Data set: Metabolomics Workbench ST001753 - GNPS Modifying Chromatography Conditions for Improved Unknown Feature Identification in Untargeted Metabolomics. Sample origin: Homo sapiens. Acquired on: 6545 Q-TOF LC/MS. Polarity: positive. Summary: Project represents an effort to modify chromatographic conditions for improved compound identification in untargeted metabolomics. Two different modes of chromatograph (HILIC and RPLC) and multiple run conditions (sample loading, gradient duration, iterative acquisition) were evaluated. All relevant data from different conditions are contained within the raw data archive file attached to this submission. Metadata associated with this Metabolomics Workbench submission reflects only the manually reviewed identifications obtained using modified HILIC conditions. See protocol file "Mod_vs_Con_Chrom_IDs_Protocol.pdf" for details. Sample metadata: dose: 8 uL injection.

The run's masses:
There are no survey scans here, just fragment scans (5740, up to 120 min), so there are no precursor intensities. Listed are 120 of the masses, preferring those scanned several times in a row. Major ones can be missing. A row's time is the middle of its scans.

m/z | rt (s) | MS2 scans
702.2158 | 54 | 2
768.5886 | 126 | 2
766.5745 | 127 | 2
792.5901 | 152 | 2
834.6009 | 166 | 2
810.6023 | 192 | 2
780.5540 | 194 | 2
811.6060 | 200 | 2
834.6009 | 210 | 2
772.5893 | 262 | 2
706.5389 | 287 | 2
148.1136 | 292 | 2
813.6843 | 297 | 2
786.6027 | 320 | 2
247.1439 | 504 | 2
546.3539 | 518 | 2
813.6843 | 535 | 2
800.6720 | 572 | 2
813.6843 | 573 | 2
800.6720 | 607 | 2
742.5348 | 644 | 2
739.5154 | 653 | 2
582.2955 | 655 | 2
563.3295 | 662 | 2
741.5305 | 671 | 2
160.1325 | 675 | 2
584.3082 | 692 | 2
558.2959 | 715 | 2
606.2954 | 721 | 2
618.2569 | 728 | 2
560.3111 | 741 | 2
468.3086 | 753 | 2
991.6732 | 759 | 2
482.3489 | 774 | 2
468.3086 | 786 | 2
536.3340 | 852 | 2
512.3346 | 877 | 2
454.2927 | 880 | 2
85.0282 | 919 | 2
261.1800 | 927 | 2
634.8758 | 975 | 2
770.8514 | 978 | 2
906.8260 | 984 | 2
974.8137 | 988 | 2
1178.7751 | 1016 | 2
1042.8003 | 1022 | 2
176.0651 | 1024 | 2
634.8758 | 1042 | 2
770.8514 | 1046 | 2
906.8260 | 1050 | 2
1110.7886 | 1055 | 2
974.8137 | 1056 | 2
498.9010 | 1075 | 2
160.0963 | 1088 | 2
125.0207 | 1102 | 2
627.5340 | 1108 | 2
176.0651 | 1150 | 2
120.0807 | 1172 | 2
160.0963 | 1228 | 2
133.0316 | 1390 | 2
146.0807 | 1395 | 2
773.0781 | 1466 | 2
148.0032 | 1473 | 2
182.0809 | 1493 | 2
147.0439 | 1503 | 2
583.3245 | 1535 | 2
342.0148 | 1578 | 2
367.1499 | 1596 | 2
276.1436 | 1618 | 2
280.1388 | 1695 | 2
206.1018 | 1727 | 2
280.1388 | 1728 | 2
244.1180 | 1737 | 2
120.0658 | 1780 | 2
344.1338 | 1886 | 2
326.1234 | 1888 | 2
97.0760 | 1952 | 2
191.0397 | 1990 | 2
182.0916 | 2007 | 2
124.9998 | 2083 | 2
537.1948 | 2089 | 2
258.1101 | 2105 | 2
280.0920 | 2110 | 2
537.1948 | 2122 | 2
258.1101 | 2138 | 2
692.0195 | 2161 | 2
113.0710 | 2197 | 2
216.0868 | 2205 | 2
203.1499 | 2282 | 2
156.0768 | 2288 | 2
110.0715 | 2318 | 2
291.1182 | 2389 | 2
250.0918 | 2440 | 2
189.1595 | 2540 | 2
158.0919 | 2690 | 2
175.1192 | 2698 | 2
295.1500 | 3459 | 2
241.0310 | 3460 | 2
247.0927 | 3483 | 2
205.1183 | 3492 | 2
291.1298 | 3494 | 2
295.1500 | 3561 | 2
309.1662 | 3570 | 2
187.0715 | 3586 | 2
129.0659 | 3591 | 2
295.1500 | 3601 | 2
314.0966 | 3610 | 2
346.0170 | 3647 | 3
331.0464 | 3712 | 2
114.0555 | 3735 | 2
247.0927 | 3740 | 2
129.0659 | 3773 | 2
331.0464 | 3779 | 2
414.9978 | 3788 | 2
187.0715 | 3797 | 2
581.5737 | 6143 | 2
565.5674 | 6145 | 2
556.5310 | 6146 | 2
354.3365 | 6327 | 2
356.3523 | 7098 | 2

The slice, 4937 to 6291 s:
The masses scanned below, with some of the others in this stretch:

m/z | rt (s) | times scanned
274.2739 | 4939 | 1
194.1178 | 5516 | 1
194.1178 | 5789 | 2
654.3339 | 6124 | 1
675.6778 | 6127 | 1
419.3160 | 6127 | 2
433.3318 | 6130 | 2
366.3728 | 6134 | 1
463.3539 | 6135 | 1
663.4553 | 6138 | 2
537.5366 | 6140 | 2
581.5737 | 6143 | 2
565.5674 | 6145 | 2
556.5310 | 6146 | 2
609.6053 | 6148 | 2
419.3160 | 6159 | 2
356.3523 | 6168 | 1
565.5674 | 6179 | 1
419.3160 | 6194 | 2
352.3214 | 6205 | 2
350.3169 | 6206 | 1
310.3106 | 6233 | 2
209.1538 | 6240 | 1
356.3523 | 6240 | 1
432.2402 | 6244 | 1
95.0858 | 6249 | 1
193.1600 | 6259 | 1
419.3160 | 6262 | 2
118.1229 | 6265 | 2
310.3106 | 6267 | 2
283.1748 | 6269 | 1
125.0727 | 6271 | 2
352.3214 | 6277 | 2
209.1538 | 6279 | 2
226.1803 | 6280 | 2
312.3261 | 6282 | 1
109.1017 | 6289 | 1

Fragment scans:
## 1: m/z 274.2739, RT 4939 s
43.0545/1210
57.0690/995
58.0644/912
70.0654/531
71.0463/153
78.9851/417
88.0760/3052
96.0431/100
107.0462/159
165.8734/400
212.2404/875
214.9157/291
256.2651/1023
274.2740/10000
The ion is C16H36NO2+.
Peak assignments:
274.2740 = C16H36NO2+ (precursor)
88.0760 = C4H10NO+
70.0654 = C4H8N+
58.0644 = C3H8N+
57.0690 = C4H9+
43.0545 = C3H7+

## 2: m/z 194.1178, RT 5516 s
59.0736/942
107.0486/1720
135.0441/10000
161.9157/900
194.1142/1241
The ion is C11H16NO2+.
Peak assignments:
135.0441 = C8H7O2+
107.0486 = C7H7O+

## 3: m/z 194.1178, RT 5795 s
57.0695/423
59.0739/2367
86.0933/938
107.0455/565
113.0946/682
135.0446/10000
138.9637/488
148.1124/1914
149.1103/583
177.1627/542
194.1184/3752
C11H16NO2+; most likely C11H15NO2 as [M+H]+. No structure assigned.
Peak assignments:
194.1184 = C11H16NO2+ (precursor)
148.1124 = C10H14N+
135.0446 = C8H7O2+
57.0695 = C4H9+
Chance of each structure for C11H15NO2 [M+H]+:
2-phenyl-2-(propylamino)acetic acid, CCCNC(C(=O)O)c1ccccc1 (0.12)
something else (0.88)

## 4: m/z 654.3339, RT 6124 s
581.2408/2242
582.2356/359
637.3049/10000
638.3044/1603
Level 4: C29H48O15 | [M+NH4]+.
Peak assignments:
638.3044 = C28H48NO15+
637.3049 = C29H49O15+
581.2408 = C25H41O15+

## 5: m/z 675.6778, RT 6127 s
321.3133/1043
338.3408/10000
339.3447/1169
The ion is C44H87N2O2+.
Peak assignments:
338.3408 = C22H44NO+
321.3133 = C22H41O+

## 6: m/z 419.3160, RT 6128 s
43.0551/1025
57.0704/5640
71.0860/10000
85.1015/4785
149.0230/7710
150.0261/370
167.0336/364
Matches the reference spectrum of Bis(3,5,5-trimethylhexyl) phthalate. Formula C26H42O4, ion [M+H]+, structure O(CCC(C)CC(C)(C)C)C(=O)c1ccccc1C(=O)OCCC(C)CC(C)(C)C. Alternative with the same formula: Maxacalcitol (C=C1C(=CC=C2CCCC3(C)C2CCC3C(C)OCCC(C)(C)O)CC(O)CC1O).
Peak assignments:
167.0336 = C8H7O4+
149.0230 = C8H5O3+
85.1015 = C6H13+
71.0860 = C5H11+
57.0704 = C4H9+
43.0551 = C3H7+

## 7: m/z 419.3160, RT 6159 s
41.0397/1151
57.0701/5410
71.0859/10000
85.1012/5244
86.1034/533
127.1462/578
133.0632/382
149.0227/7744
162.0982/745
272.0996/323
The ion is best explained as C26H43O4+.
Peak assignments:
149.0227 = C8H5O3+
85.1012 = C6H13+
71.0859 = C5H11+
57.0701 = C4H9+

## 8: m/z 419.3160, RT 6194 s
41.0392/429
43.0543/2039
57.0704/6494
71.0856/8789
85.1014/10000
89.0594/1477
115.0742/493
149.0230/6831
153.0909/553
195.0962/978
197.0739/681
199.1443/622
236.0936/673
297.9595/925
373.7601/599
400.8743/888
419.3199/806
Level 2: Bis(3,5,5-trimethylhexyl) phthalate | C26H42O4 | [M+H]+ | c1ccc(C(=O)OCCC(C)CC(C)(C)C)c(C(=O)OCCC(C)CC(C)(C)C)c1 Stereochemistry is not determined.
Peak assignments:
419.3199 = C26H43O4+ (precursor)
149.0230 = C8H5O3+
85.1014 = C6H13+
71.0856 = C5H11+
57.0704 = C4H9+
43.0543 = C3H7+

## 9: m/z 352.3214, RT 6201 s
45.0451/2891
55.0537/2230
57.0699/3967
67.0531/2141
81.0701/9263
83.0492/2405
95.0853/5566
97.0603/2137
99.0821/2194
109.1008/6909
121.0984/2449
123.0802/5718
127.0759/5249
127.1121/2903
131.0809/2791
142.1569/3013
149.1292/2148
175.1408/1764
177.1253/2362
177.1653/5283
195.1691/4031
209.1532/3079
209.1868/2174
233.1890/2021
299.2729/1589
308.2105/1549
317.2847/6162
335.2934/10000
The ion is C22H42NO2+.
Peak assignments:
335.2934 = C22H39O2+
317.2847 = C22H37O+
299.2729 = C22H35+
209.1532 = C13H21O2+
127.1121 = C8H15O+
127.0759 = C7H11O2+
123.0802 = C8H11O+
109.1008 = C8H13+
95.0853 = C7H11+
83.0492 = C5H7O+
81.0701 = C6H9+
57.0699 = C4H9+
55.0537 = C4H7+

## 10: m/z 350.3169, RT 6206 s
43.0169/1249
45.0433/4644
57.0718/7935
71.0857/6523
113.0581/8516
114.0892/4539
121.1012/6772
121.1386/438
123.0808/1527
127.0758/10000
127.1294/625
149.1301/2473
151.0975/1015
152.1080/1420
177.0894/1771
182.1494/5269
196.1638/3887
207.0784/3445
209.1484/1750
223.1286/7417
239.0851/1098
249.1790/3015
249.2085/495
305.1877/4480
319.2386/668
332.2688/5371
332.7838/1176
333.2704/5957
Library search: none. No formula scored well. Fragments with one fitting formula: 127.0758 C7H11O2+, 123.0808 C8H11O+, 121.1012 C9H13+, 71.0857 C5H11+, 43.0169 C2H3O+.

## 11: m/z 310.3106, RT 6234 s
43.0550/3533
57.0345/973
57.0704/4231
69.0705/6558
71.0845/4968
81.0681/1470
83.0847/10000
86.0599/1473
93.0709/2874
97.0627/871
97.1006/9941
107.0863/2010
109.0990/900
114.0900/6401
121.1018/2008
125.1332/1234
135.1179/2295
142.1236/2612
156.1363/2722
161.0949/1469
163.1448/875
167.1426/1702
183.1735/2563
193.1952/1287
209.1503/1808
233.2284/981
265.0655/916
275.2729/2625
The ion is C20H40NO+.
Peak assignments:
275.2729 = C20H35+
193.1952 = C14H25+
183.1735 = C12H23O+
167.1426 = C11H19O+
125.1332 = C9H17+
121.1018 = C9H13+
107.0863 = C8H11+
97.1006 = C7H13+
86.0599 = C4H8NO+
83.0847 = C6H11+
71.0845 = C5H11+
69.0705 = C5H9+
57.0704 = C4H9+
43.0550 = C3H7+

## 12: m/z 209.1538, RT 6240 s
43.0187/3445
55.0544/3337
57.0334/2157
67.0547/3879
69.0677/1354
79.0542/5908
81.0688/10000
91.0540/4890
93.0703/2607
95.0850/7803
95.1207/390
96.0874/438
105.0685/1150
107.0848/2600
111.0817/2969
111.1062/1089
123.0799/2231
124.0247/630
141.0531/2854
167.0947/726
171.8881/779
The ion is C13H21O2+.
Peak assignments:
123.0799 = C8H11O+
107.0848 = C8H11+
95.0850 = C7H11+
93.0703 = C7H9+
91.0540 = C7H7+
81.0688 = C6H9+
79.0542 = C6H7+
67.0547 = C5H7+
57.0334 = C3H5O+
55.0544 = C4H7+
43.0187 = C2H3O+

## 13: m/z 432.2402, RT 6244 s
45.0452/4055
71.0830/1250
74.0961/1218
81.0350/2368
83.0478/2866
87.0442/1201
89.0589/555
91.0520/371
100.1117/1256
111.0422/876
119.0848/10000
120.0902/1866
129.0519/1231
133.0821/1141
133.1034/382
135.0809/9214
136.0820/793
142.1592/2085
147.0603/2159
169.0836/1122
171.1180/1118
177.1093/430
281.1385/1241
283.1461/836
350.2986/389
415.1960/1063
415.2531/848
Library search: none. No formula scored well. Fragments with one fitting formula: 142.1592 C9H20N+, 135.0809 C9H11O+, 119.0848 C9H11+, 100.1117 C6H14N+, 89.0589 C4H9O2+, 87.0442 C4H7O2+, 74.0961 C4H12N+.

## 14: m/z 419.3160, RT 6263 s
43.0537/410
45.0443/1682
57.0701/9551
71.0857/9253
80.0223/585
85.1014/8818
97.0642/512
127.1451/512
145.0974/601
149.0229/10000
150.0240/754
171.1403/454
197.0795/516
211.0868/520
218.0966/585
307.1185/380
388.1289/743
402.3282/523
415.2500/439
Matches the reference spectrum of Diisononyl phthalate. Formula C26H42O4, ion [M+H]+, structure CC(C)CCCCCCOC(=O)c1ccccc1C(=O)OCCCCCCC(C)C. Ambiguous: Maxacalcitol (C=C1C(=CC=C2CCCC3(C)C2CCC3C(C)OCCC(C)(C)O)CC(O)CC1O) fits too.
Peak assignments:
149.0229 = C8H5O3+
85.1014 = C6H13+
71.0857 = C5H11+
57.0701 = C4H9+

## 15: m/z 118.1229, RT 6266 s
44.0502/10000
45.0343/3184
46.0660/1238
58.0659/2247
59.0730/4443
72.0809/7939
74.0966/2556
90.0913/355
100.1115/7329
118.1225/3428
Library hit: N,N-Diethylethanolamine; C6H15NO; [M+H]+; CCN(CC)CCO.
Peak assignments:
118.1225 = C6H16NO+ (precursor)
100.1115 = C6H14N+
74.0966 = C4H12N+
72.0809 = C4H10N+
58.0659 = C3H8N+
46.0660 = C2H8N+
45.0343 = C2H5O+
44.0502 = C2H6N+

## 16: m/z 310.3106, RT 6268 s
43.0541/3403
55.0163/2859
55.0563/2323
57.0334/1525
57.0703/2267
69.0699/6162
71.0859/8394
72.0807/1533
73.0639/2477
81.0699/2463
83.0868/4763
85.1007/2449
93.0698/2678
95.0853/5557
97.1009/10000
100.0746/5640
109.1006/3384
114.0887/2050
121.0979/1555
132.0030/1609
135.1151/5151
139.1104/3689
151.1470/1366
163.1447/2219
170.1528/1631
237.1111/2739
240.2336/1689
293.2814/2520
The ion is C20H40NO+.
Peak assignments:
170.1528 = C10H20NO+
151.1470 = C11H19+
109.1006 = C8H13+
100.0746 = C5H10NO+
97.1009 = C7H13+
95.0853 = C7H11+
93.0698 = C7H9+
85.1007 = C6H13+
81.0699 = C6H9+
73.0639 = C4H9O+
72.0807 = C4H10N+
71.0859 = C5H11+
69.0699 = C5H9+
57.0703 = C4H9+
57.0334 = C3H5O+
43.0541 = C3H7+

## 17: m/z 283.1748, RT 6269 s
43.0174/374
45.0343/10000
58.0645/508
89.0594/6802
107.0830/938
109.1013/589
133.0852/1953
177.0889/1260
[M+H]+ of C12H26O7: Hexaethylene glycol, OCCOCCOCCOCCOCCOCCO, or an isomer much like it.
Peak assignments:
133.0852 = C6H13O3+
109.1013 = C8H13+
89.0594 = C4H9O2+
45.0343 = C2H5O+
Chance of each structure for C12H26O7 [M+H]+:
Hexaethylene glycol, OCCOCCOCCOCCOCCOCCO (0.47)
something else (0.53)

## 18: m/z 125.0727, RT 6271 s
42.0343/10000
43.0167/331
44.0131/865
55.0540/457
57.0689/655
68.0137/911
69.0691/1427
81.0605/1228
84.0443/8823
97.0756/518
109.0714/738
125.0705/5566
The ion is C6H9N2O+.
Peak assignments:
125.0705 = C6H9N2O+ (precursor)
97.0756 = C5H9N2+
84.0443 = C4H6NO+
69.0691 = C5H9+
68.0137 = C3H2NO+
57.0689 = C4H9+
55.0540 = C4H7+
44.0131 = CH2NO+
42.0343 = C2H4N+

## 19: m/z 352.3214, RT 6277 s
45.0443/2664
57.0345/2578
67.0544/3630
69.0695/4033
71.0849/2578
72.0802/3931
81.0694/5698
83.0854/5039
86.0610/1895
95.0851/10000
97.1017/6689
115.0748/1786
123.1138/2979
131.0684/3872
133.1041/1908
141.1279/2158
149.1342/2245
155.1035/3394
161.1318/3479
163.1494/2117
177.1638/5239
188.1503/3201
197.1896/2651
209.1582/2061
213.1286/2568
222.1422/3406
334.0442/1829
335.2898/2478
The ion is C22H42NO2+.
Peak assignments:
197.1896 = C13H25O+
177.1638 = C13H21+
161.1318 = C12H17+
141.1279 = C9H17O+
115.0748 = C6H11O2+
97.1017 = C7H13+
95.0851 = C7H11+
83.0854 = C6H11+
81.0694 = C6H9+
72.0802 = C4H10N+
71.0849 = C5H11+
69.0695 = C5H9+
67.0544 = C5H7+

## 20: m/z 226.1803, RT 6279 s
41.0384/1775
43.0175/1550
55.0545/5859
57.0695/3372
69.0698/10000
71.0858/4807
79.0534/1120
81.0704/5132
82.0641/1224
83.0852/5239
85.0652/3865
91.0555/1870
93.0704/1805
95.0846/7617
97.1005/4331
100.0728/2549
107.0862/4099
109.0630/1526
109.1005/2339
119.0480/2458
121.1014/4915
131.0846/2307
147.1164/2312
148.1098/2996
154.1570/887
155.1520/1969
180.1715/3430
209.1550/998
The ion is C13H24NO2+.
Peak assignments:
147.1164 = C11H15+
131.0846 = C10H11+
121.1014 = C9H13+
119.0480 = C8H7O+
109.1005 = C8H13+
107.0862 = C8H11+
97.1005 = C7H13+
95.0846 = C7H11+
93.0704 = C7H9+
85.0652 = C5H9O+
83.0852 = C6H11+
82.0641 = C5H8N+
81.0704 = C6H9+
79.0534 = C6H7+
71.0858 = C5H11+
69.0698 = C5H9+
57.0695 = C4H9+
55.0545 = C4H7+
43.0175 = C2H3O+
41.0384 = C3H5+

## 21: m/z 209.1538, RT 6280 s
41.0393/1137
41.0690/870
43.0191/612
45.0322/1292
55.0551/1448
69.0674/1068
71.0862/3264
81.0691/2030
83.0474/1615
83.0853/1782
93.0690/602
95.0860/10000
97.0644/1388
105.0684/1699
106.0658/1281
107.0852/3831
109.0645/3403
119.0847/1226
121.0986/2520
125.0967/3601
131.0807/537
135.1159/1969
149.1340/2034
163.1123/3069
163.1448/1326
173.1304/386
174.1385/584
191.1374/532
The ion is C13H21O2+.
Peak assignments:
163.1123 = C11H15O+
135.1159 = C10H15+
125.0967 = C8H13O+
119.0847 = C9H11+
109.0645 = C7H9O+
107.0852 = C8H11+
97.0644 = C6H9O+
95.0860 = C7H11+
93.0690 = C7H9+
83.0853 = C6H11+
81.0691 = C6H9+
71.0862 = C5H11+
55.0551 = C4H7+
41.0393 = C3H5+

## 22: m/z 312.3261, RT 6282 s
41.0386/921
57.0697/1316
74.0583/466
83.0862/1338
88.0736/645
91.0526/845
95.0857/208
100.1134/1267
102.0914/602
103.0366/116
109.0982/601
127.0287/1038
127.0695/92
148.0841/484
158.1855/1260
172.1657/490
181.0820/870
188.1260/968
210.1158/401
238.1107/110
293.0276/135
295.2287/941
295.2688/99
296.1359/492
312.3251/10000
Best ion formula, uncertain: C20H42NO+.

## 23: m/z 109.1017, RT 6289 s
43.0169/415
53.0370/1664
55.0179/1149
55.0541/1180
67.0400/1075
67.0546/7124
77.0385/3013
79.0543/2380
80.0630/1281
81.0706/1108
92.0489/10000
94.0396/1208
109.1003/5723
The ion is C8H13+. This scan alone may not settle the call.

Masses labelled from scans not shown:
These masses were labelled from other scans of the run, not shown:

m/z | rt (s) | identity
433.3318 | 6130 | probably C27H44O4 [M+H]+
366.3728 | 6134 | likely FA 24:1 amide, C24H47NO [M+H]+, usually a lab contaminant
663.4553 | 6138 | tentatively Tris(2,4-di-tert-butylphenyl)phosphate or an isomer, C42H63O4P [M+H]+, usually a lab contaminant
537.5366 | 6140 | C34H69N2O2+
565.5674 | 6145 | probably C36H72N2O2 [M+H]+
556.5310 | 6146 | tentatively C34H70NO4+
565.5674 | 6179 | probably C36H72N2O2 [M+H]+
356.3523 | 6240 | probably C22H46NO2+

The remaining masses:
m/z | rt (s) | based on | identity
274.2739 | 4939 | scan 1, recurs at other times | C16H36NO2+ (perhaps background, or a peak's tail)
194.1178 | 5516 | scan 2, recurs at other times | C11H16NO2+ (perhaps background, or a peak's tail)
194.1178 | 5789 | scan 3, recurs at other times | probably C11H15NO2 [M+H]+ (perhaps background, or a peak's tail)
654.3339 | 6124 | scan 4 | probably C29H48O15 [M+NH4]+
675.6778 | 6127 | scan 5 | C44H87N2O2+
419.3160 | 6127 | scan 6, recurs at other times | putatively Bis(3,5,5-trimethylhexyl) phthalate or an isomer, C26H42O4 [M+H]+, usually a lab contaminant (perhaps background, or a peak's tail)
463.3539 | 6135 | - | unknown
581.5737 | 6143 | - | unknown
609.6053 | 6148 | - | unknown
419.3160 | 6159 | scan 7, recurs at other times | C26H43O4+ (perhaps background, or a peak's tail)
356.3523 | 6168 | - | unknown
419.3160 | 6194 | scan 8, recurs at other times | putatively Bis(3,5,5-trimethylhexyl) phthalate or an isomer, C26H42O4 [M+H]+, usually a lab contaminant (perhaps background, or a peak's tail)
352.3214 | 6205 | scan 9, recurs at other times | C22H42NO2+ (perhaps background, or a peak's tail)
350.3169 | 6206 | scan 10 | unknown
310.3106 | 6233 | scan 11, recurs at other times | C20H40NO+ (perhaps background, or a peak's tail)
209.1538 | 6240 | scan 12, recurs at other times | C13H21O2+ (perhaps background, or a peak's tail)
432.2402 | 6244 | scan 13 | unknown
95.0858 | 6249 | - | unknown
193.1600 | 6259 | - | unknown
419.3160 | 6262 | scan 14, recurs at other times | putatively Diisononyl phthalate or an isomer, C26H42O4 [M+H]+, usually a lab contaminant (perhaps background, or a peak's tail)
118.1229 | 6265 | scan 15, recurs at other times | putatively N,N-Diethylethanolamine, C6H15NO [M+H]+, usually a lab contaminant (perhaps background, or a peak's tail)
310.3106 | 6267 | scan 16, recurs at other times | C20H40NO+ (perhaps background, or a peak's tail)
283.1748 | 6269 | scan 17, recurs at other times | Hexaethylene glycol or an isomer, C12H26O7 [M+H]+, usually a lab contaminant (perhaps background, or a peak's tail)
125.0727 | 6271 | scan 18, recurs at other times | C6H9N2O+ (perhaps background, or a peak's tail)
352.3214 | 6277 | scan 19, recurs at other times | C22H42NO2+ (perhaps background, or a peak's tail)
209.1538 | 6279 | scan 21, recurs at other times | C13H21O2+ (perhaps background, or a peak's tail)
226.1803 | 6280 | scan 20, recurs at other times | C13H24NO2+ (perhaps background, or a peak's tail)
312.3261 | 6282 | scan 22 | tentatively C20H42NO+
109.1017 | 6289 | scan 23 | probably C8H13+